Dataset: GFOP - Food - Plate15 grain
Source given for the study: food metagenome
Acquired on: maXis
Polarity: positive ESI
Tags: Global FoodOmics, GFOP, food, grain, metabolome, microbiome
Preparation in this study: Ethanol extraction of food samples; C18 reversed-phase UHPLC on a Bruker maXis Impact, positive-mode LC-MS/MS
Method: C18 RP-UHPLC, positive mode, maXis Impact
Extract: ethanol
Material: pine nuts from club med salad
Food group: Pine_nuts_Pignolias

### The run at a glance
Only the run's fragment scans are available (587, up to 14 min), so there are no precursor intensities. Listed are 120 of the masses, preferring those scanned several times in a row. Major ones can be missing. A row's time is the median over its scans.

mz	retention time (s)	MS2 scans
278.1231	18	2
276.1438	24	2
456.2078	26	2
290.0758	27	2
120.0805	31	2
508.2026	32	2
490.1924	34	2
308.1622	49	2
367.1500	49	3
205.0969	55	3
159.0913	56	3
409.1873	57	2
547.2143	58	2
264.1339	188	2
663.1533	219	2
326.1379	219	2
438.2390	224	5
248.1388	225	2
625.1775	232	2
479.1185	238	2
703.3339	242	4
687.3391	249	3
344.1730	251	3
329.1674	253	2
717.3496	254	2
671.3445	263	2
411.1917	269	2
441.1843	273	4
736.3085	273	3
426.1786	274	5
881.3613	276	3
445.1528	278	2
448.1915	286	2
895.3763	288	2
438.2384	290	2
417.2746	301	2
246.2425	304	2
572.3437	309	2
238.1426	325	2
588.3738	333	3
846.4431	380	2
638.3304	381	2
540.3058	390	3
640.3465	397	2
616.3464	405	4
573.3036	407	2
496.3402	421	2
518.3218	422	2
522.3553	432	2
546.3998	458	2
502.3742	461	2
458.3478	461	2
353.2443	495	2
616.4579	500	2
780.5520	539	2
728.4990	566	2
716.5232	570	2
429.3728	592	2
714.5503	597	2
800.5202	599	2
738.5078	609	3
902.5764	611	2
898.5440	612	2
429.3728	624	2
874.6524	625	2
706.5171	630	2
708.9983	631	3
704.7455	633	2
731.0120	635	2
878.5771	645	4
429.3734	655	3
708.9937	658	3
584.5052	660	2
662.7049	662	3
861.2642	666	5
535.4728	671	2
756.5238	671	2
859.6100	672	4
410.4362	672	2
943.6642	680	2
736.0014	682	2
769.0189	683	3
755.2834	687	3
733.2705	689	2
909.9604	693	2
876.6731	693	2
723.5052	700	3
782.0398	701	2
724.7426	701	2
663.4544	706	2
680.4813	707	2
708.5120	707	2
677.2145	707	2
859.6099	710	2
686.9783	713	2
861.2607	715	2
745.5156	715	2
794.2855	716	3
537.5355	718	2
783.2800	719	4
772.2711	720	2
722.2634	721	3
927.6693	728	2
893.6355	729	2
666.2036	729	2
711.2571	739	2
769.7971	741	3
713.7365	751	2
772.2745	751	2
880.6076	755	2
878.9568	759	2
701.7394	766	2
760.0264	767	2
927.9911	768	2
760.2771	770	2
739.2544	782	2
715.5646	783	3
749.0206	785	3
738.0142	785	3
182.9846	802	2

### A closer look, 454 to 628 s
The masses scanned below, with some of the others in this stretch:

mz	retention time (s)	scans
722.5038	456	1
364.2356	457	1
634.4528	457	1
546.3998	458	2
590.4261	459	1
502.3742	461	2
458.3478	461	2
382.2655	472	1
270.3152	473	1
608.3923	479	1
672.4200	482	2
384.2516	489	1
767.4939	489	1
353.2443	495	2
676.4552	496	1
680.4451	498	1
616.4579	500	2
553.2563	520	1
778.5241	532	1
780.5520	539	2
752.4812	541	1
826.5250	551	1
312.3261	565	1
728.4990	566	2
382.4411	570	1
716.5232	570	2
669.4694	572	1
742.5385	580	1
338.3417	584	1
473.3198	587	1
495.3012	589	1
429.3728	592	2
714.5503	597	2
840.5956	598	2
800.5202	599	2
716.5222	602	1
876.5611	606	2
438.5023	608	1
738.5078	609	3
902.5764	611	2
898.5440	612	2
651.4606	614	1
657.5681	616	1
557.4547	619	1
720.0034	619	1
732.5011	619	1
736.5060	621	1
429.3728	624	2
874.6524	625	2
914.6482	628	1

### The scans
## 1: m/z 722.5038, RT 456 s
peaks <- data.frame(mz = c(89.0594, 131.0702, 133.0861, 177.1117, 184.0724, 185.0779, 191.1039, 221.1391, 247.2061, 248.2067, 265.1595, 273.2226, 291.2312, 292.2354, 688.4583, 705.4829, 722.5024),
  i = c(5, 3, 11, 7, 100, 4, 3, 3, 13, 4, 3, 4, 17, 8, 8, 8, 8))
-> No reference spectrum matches. No formula scored well. Fragments with one fitting formula: 133.0861 C6H13O3+, 89.0594 C4H9O2+.

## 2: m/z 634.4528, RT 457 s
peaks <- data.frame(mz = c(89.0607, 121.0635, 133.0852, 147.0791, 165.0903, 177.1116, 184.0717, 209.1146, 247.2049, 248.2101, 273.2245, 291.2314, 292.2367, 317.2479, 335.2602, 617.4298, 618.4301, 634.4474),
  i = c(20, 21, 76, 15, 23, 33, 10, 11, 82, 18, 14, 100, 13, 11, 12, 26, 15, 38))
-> [M+NH4]+ of C33H60O10. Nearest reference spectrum Nonoxynol-9, OCCOCCOCCOCCOCCOCCOCCOCCOCCOc1ccc(CCCCCCCCC)cc1; the fit is partial, so an isomer is as likely.
Assigned peaks: 121.0635 = C8H9O+ | 133.0852 = C6H13O3+ | 147.0791 = C10H11O+ | 165.0903 = C10H13O2+ | 177.1116 = C8H17O4+ | 247.2049 = C17H27O+ | 291.2314 = C19H31O2+ | 335.2602 = C24H33N+• | 634.4474 = C33H64NO10+ (precursor)

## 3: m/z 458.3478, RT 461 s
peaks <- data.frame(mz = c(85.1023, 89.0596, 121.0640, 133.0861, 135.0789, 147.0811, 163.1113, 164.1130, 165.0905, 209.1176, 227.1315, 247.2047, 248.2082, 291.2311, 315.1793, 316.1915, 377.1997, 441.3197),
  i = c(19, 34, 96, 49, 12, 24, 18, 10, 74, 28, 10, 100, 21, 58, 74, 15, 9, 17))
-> Ion C25H48NO6+, likely [M+NH4]+ of C25H44O6; structure open. Confidence 0.96.
Assigned peaks: 121.0640 = C8H9O+ | 163.1113 = C11H15O+ | 165.0905 = C10H13O2+ | 209.1176 = C12H17O3+ | 247.2047 = C17H27O+ | 315.1793 = C16H27O6+ | 441.3197 = C25H45O6+ loss of NH3
Ranked candidates for C25H44O6 [M+NH4]+: CCCCCCC(C)(C)c1ccc(OCCOCCOCCOCCOCCO)cc1, p=0.43 | CCCCCCCCCc1ccc(OCCOCCOCCOCCOCCO)cc1, p=0.11 | CCCCCC(C)(CC)c1ccc(OCCOCCOCCOCCOCCO)cc1, p=0.04 | CCC(C)CCC(CC)c1ccc(OCCOCCOCCOCCOCCO)cc1, p=0.04 | none of these, p=0.38

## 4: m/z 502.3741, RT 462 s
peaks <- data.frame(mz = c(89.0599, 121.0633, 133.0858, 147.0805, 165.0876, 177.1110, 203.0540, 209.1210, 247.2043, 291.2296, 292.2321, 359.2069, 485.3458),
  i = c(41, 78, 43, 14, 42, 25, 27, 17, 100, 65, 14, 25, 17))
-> [M+NH4]+ of C27H48O7; a weak lead is CCCCCCCCCc1ccc(OCCOCCOCCOCCOCCOCCO)cc1 or something close to it. Confidence 0.51. Class: Benzene and substituted derivatives.
Assigned peaks: 147.0805 = C10H11O+ | 203.0540 = C8H11O6+ | 247.2043 = C17H27O+ | 359.2069 = C18H31O7+ | 485.3458 = C27H49O7+ loss of NH3
Ranked candidates for C27H48O7 [M+NH4]+: CCCCCCCCCc1ccc(OCCOCCOCCOCCOCCOCCO)cc1, p=0.37 | CCCCCCC(C)(C)c1ccc(OCCOCCOCCOCCOCCOCCO)cc1, p=0.29 | CCC(C)CCC(CC)c1ccc(OCCOCCOCCOCCOCCOCCO)cc1, p=0.04 | none of these, p=0.30

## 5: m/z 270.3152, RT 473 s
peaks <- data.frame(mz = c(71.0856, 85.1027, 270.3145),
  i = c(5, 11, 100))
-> Composition C18H40N+; not identified further.

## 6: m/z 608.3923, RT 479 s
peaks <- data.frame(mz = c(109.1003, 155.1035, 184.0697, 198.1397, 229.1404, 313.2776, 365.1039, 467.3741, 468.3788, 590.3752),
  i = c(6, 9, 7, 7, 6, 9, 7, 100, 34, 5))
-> Composition C30H59NO9P+; not identified further. Confidence 1.00.
Assigned peaks: 109.1003 = C8H13+ | 467.3741 = C28H51O5+

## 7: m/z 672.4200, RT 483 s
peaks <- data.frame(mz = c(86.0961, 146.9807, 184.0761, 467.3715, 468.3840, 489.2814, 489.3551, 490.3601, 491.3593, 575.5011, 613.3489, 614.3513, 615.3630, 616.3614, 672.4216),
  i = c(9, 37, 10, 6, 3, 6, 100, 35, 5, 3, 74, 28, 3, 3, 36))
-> Lipid PC 25:1;O (C33H64NO9P, [M+Na]+); chains and positions are not fixed. Confidence 0.98.
Assigned peaks: 86.0961 = C5H12N+ | 146.9807 = C2H5NaO4P+ | 184.0761 = C12H10NO+ | 613.3489 = C30H55NaO9P+ loss of C3H9N | 672.4216 = C33H64NNaO9P+ (precursor)

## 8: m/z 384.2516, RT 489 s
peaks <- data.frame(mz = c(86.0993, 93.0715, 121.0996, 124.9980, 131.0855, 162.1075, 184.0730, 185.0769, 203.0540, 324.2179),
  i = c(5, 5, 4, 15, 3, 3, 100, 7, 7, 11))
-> Tentative composition C17H39NO6P+. Confidence 0.50. Class: Glycerophospholipids.
Assigned peaks: 184.0730 = C5H15NO4P+

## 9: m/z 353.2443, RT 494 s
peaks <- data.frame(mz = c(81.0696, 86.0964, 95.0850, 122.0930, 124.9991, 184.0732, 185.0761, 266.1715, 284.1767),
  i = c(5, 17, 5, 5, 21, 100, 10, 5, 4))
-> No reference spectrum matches. Tentative formulas, best first: C19H33N2O4+, score 0.10. Fragments with one fitting formula: 95.0850 C7H11+, 86.0964 C5H12N+.

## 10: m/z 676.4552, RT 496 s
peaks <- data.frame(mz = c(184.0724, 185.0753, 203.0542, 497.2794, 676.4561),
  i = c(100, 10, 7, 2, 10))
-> Tentative composition C35H67NO9P+. Confidence 0.51. Class: Glycerophospholipids.
Assigned peaks: 184.0724 = C5H15NO4P+ | 203.0542 = C8H11O6+ | 676.4561 = C35H67NO9P+ (precursor)

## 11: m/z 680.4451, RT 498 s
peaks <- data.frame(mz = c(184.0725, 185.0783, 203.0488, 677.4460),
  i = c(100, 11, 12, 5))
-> Composition C34H67NO10P+; not identified further. Confidence 0.99. Class: Glycerophospholipids.
Assigned peaks: 184.0725 = C5H15NO4P+

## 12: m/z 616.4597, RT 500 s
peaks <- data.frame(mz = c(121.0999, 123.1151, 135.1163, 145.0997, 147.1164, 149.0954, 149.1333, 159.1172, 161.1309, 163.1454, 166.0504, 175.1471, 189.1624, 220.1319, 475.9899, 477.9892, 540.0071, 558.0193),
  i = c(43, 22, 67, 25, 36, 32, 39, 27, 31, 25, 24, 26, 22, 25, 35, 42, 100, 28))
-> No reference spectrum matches. No formula scored well. Fragments with one fitting formula: 159.1172 C12H15+, 147.1164 C11H15+, 135.1163 C10H15+, 121.0999 C9H13+.

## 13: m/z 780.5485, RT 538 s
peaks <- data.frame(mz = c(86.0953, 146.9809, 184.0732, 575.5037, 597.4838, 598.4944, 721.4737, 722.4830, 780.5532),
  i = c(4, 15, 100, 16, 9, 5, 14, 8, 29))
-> Tentative composition C42H80NNaO8P+. Confidence 0.62. Class: Glycerophospholipids.
Assigned peaks: 146.9809 = C2H5NaO4P+ | 721.4737 = C39H71NaO8P+ loss of C3H9N | 780.5532 = C42H80NNaO8P+ (precursor)

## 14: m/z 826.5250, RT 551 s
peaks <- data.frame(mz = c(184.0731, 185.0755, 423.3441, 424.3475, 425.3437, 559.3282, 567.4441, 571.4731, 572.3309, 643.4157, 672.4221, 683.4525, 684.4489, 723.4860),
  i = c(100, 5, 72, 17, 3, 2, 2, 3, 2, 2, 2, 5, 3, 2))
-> [M+H]+ of C44H76NO11P; a weak lead is CCC=CCC=CCC=CCCCCCCCC(=O)OCC(COP(=O)([O-])OCC[N+](C)(C)C)OC(=O)CC=CCC1C(O)CC(O)C1C=CC(O)CCCCC or something close to it. Confidence 0.50. Class: Glycerophospholipids.
Assigned peaks: 184.0731 = C5H15NO4P+ | 423.3441 = C26H47O4+ | 683.4525 = C41H63O8+

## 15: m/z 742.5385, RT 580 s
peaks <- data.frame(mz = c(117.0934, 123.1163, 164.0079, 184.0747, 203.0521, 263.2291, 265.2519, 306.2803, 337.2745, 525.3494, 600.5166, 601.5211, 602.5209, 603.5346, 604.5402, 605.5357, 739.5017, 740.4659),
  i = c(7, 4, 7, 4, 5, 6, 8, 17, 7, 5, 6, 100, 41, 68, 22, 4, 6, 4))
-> Level 3: PE 36:3 | C41H76NO8P | [M+H]+.
Assigned peaks: 123.1163 = C9H15+ | 265.2519 = C18H33O+ | 603.5346 = C39H71O4+

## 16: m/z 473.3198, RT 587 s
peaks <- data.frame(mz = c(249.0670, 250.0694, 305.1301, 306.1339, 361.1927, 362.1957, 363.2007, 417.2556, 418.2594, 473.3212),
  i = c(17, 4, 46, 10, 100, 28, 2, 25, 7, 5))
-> Ion C29H46O3P+, likely [M+H]+ of C29H45O3P; structure open. Confidence 0.94. Class: Benzene and substituted derivatives.
Assigned peaks: 249.0670 = C13H14O3P+ | 305.1301 = C17H22O3P+ | 361.1927 = C21H30O3P+ | 417.2556 = C25H38O3P+ loss of C4H8 | 473.3212 = C29H46O3P+ (precursor)
Ranked candidates for C29H45O3P [M+H]+: CC(C)(C)c1ccc(OP(C)(=O)Oc2ccc(C(C)(C)C)cc2C(C)(C)C)c(C(C)(C)C)c1, p=0.25 | bis(2,4-ditert-butylphenyl) methyl phosphite, COP(Oc1ccc(C(C)(C)C)cc1C(C)(C)C)Oc1ccc(C(C)(C)C)cc1C(C)(C)C, p=0.14 | Cc1cc(C(C)(C)C)c(OP(O)Oc2ccc(C(C)(C)C)cc2C(C)(C)C)c(C(C)(C)C)c1, p=0.11 | none of these, p=0.50

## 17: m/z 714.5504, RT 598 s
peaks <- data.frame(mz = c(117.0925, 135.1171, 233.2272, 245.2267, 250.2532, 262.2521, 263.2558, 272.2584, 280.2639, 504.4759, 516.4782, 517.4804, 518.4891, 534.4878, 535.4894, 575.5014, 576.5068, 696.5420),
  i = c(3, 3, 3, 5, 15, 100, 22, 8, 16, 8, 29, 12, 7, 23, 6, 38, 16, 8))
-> A weak lead: HexCer 34:2;O3, C40H75NO9, [M+H]+. Confidence 0.53.
Assigned peaks: 245.2267 = C18H29+ | 250.2532 = C17H32N+ | 262.2521 = C18H32N+ | 272.2584 = C16H34NO2+ | 280.2639 = C18H34NO+ | 504.4759 = C33H62NO2+ | 516.4782 = C34H62NO2+ | 518.4891 = C34H64NO2+ | 534.4878 = C34H64NO3+ | 575.5014 = C37H67O4+ | 696.5420 = C40H74NO8+ loss of H2O

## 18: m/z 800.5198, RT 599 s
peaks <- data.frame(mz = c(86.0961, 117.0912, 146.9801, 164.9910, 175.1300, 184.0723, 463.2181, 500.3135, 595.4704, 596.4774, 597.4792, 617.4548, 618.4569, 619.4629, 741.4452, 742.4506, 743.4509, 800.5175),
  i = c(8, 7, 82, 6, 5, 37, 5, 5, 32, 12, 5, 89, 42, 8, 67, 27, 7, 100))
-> Ion C44H76NNaO8P+, likely [M+Na]+ of C44H76NO8P; structure open. Confidence 0.97. Class: Glycerophospholipids.
Assigned peaks: 86.0961 = C5H12N+ | 117.0912 = C6H13O2+ | 164.9910 = C2H7NaO5P+ | 500.3135 = C26H47NO6P+ | 741.4452 = C41H67NaO8P+ loss of C3H9N | 800.5175 = C44H76NNaO8P+ (precursor)

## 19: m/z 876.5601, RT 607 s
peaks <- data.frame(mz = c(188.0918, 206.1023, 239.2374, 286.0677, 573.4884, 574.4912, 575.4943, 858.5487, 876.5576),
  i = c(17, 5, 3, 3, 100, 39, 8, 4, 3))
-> Tentative composition C45H83NO13P+. Another ion of the same compound would help confirm this. Confidence 0.58.
Assigned peaks: 188.0918 = C8H14NO4+ | 206.1023 = C8H16NO5+ | 573.4884 = C37H65O4+ | 876.5576 = C45H83NO13P+ (precursor)

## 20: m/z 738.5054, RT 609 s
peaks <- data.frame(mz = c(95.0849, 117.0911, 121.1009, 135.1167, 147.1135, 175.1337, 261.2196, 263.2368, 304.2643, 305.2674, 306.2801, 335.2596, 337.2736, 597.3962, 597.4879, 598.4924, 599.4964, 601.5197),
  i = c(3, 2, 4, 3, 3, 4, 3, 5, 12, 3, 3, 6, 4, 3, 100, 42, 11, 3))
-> Fragments are those of a phosphatidylethanolamine. Mass fits PE 36:5, C41H72NO8P, as [M+H]+. Sum composition; the individual chains are not resolved.
Assigned peaks: 121.1009 = C9H13+ | 263.2368 = C18H31O+ | 304.2643 = C20H34NO+ | 337.2736 = C21H37O3+ | 597.4879 = C39H65O4+

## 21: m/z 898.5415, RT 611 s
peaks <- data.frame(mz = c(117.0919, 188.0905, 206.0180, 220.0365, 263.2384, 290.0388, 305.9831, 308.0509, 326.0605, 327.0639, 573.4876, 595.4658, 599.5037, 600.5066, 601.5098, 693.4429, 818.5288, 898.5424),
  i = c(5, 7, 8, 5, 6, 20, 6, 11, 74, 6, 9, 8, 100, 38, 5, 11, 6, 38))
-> Tentative composition C45H82NNaO13P+. Another ion of the same compound would help confirm this. Confidence 0.78.
Assigned peaks: 188.0905 = C8H14NO4+ | 206.0180 = C4H10NNaO5P+ | 290.0388 = C8H14NNaO7P+ | 573.4876 = C37H65O4+ | 599.5037 = C39H67O4+ | 818.5288 = C44H78NNaO9P+ loss of CH4O4 | 898.5424 = C45H82NNaO13P+ (precursor)

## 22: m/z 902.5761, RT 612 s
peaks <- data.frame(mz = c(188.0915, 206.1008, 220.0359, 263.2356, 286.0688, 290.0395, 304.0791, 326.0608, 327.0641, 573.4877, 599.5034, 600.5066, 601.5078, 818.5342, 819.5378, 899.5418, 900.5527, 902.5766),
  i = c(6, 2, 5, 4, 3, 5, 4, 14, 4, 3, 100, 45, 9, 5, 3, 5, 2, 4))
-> Ion C47H85NO13P+, likely [M+H]+ of C47H84NO13P; structure open. Confidence 0.96. Class: Glycerophospholipids.
Assigned peaks: 188.0915 = C8H14NO4+ | 220.0359 = C7H11NO5P+ | 599.5034 = C39H67O4+ | 902.5766 = C47H85NO13P+ (precursor)
Ranked candidates for C47H84NO13P [M+H]+: CCCCCC=CCC=CCCCCCCCC(=O)OCC(COP(=O)(O)OCCNCC1(O)OCC(O)C(O)C1O)OC(=O)CCCCCCCC=CCC=CCCCCC (in silico), p=0.22 | none of these, p=0.78

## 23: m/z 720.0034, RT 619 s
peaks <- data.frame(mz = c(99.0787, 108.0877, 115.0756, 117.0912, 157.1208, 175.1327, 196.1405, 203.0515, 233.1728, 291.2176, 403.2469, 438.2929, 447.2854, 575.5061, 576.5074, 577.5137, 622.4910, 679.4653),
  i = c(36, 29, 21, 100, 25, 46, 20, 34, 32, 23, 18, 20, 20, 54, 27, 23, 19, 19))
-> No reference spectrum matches. No formula scored well. Fragments with one fitting formula: 117.0912 C6H13O2+, 115.0756 C6H11O2+.

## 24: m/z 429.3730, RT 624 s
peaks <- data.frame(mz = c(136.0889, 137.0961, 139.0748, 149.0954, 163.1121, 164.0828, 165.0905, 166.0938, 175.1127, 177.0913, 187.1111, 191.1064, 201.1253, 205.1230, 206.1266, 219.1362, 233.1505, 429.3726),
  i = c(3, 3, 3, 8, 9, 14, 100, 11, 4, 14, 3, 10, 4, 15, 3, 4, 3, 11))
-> Ion C29H49O2+, likely [M+H]+ of C29H48O2; structure open. Confidence 0.74. Class: Prenol lipids.
Assigned peaks: 149.0954 = C10H13O+ | 163.1121 = C11H15O+ | 164.0828 = C10H12O2+• | 165.0905 = C10H13O2+ | 177.0913 = C11H13O2+ | 191.1064 = C12H15O2+ | 219.1362 = C14H19O2+ | 429.3726 = C29H49O2+ (precursor)

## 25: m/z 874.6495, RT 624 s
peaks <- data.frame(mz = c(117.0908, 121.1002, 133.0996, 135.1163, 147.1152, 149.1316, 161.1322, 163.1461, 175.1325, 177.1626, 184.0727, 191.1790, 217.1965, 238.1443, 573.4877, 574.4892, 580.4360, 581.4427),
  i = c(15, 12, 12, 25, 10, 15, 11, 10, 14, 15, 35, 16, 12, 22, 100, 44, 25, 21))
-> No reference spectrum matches. No formula scored well. Fragments with one fitting formula: 161.1322 C12H17+, 149.1316 C11H17+, 135.1163 C10H15+, 121.1002 C9H13+, 117.0908 C6H13O2+.

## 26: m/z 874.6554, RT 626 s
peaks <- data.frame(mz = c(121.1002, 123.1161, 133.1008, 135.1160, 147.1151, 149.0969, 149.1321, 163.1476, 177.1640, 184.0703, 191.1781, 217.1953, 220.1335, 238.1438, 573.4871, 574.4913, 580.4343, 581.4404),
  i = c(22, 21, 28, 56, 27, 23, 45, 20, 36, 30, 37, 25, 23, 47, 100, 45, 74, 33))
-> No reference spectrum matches. No formula scored well. Fragments with one fitting formula: 163.1476 C12H19+, 149.1321 C11H17+, 135.1160 C10H15+, 133.1008 C10H13+, 123.1161 C9H15+, 121.1002 C9H13+.

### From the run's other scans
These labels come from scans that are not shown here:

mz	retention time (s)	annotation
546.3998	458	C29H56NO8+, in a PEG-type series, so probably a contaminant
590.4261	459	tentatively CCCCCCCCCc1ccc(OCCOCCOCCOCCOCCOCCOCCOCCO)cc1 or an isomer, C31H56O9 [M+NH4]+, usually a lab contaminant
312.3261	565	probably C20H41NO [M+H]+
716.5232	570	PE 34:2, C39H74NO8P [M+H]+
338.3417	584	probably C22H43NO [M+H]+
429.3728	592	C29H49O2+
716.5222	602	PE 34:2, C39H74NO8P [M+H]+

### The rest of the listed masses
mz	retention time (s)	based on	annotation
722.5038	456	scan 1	unknown
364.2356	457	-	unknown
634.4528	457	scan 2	tentatively Nonoxynol-9 or an isomer, C33H60O10 [M+NH4]+, usually a lab contaminant
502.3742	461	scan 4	tentatively CCCCCCCCCc1ccc(OCCOCCOCCOCCOCCOCCO)cc1 or an isomer, C27H48O7 [M+NH4]+, usually a lab contaminant
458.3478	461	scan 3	probably C25H44O6 [M+NH4]+, in a PEG-type series, so probably a contaminant
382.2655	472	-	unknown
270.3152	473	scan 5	probably C18H40N+
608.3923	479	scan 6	C30H59NO9P+
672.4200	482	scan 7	PC 25:1;O, C33H64NO9P [M+Na]+
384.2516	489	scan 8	tentatively C17H39NO6P+
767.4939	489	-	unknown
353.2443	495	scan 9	unknown
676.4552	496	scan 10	tentatively C35H67NO9P+
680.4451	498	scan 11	C34H67NO10P+
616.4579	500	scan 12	unknown
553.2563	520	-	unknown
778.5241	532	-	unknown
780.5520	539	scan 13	tentatively C42H80NNaO8P+
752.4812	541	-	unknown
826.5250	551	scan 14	tentatively CCC=CCC=CCC=CCCCCCCCC(=O)OCC(COP(=O)([O-])OCC[N+](C)(C)C)OC(=O)CC=CCC1C(O)CC(O)C1C=CC(O)CCCCC or an isomer, C44H76NO11P [M+H]+
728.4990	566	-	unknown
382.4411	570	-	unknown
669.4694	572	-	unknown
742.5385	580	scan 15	PE 36:3, C41H76NO8P [M+H]+
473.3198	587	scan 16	probably C29H45O3P [M+H]+
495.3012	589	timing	probably [M+Na]+ of the molecule that gives 473.3198 (C29H45O3P)
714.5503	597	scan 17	tentatively HexCer 34:2;O3, C40H75NO9 [M+H]+
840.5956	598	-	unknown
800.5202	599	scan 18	probably C44H76NO8P [M+Na]+
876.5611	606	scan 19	tentatively C45H83NO13P+
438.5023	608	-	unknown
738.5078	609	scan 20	PE 36:5, C41H72NO8P [M+H]+
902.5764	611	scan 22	probably C47H84NO13P [M+H]+
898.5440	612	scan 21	tentatively C45H82NNaO13P+
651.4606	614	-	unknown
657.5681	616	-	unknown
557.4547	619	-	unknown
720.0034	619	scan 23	unknown
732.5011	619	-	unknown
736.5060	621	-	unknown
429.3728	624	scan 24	probably C29H48O2 [M+H]+
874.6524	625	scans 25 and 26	unknown
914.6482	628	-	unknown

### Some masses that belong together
- At 587 s, 2 masses probably come from one molecule, C29H45O3P: 473.3198 [M+H]+ and 495.3012 [M+Na]+.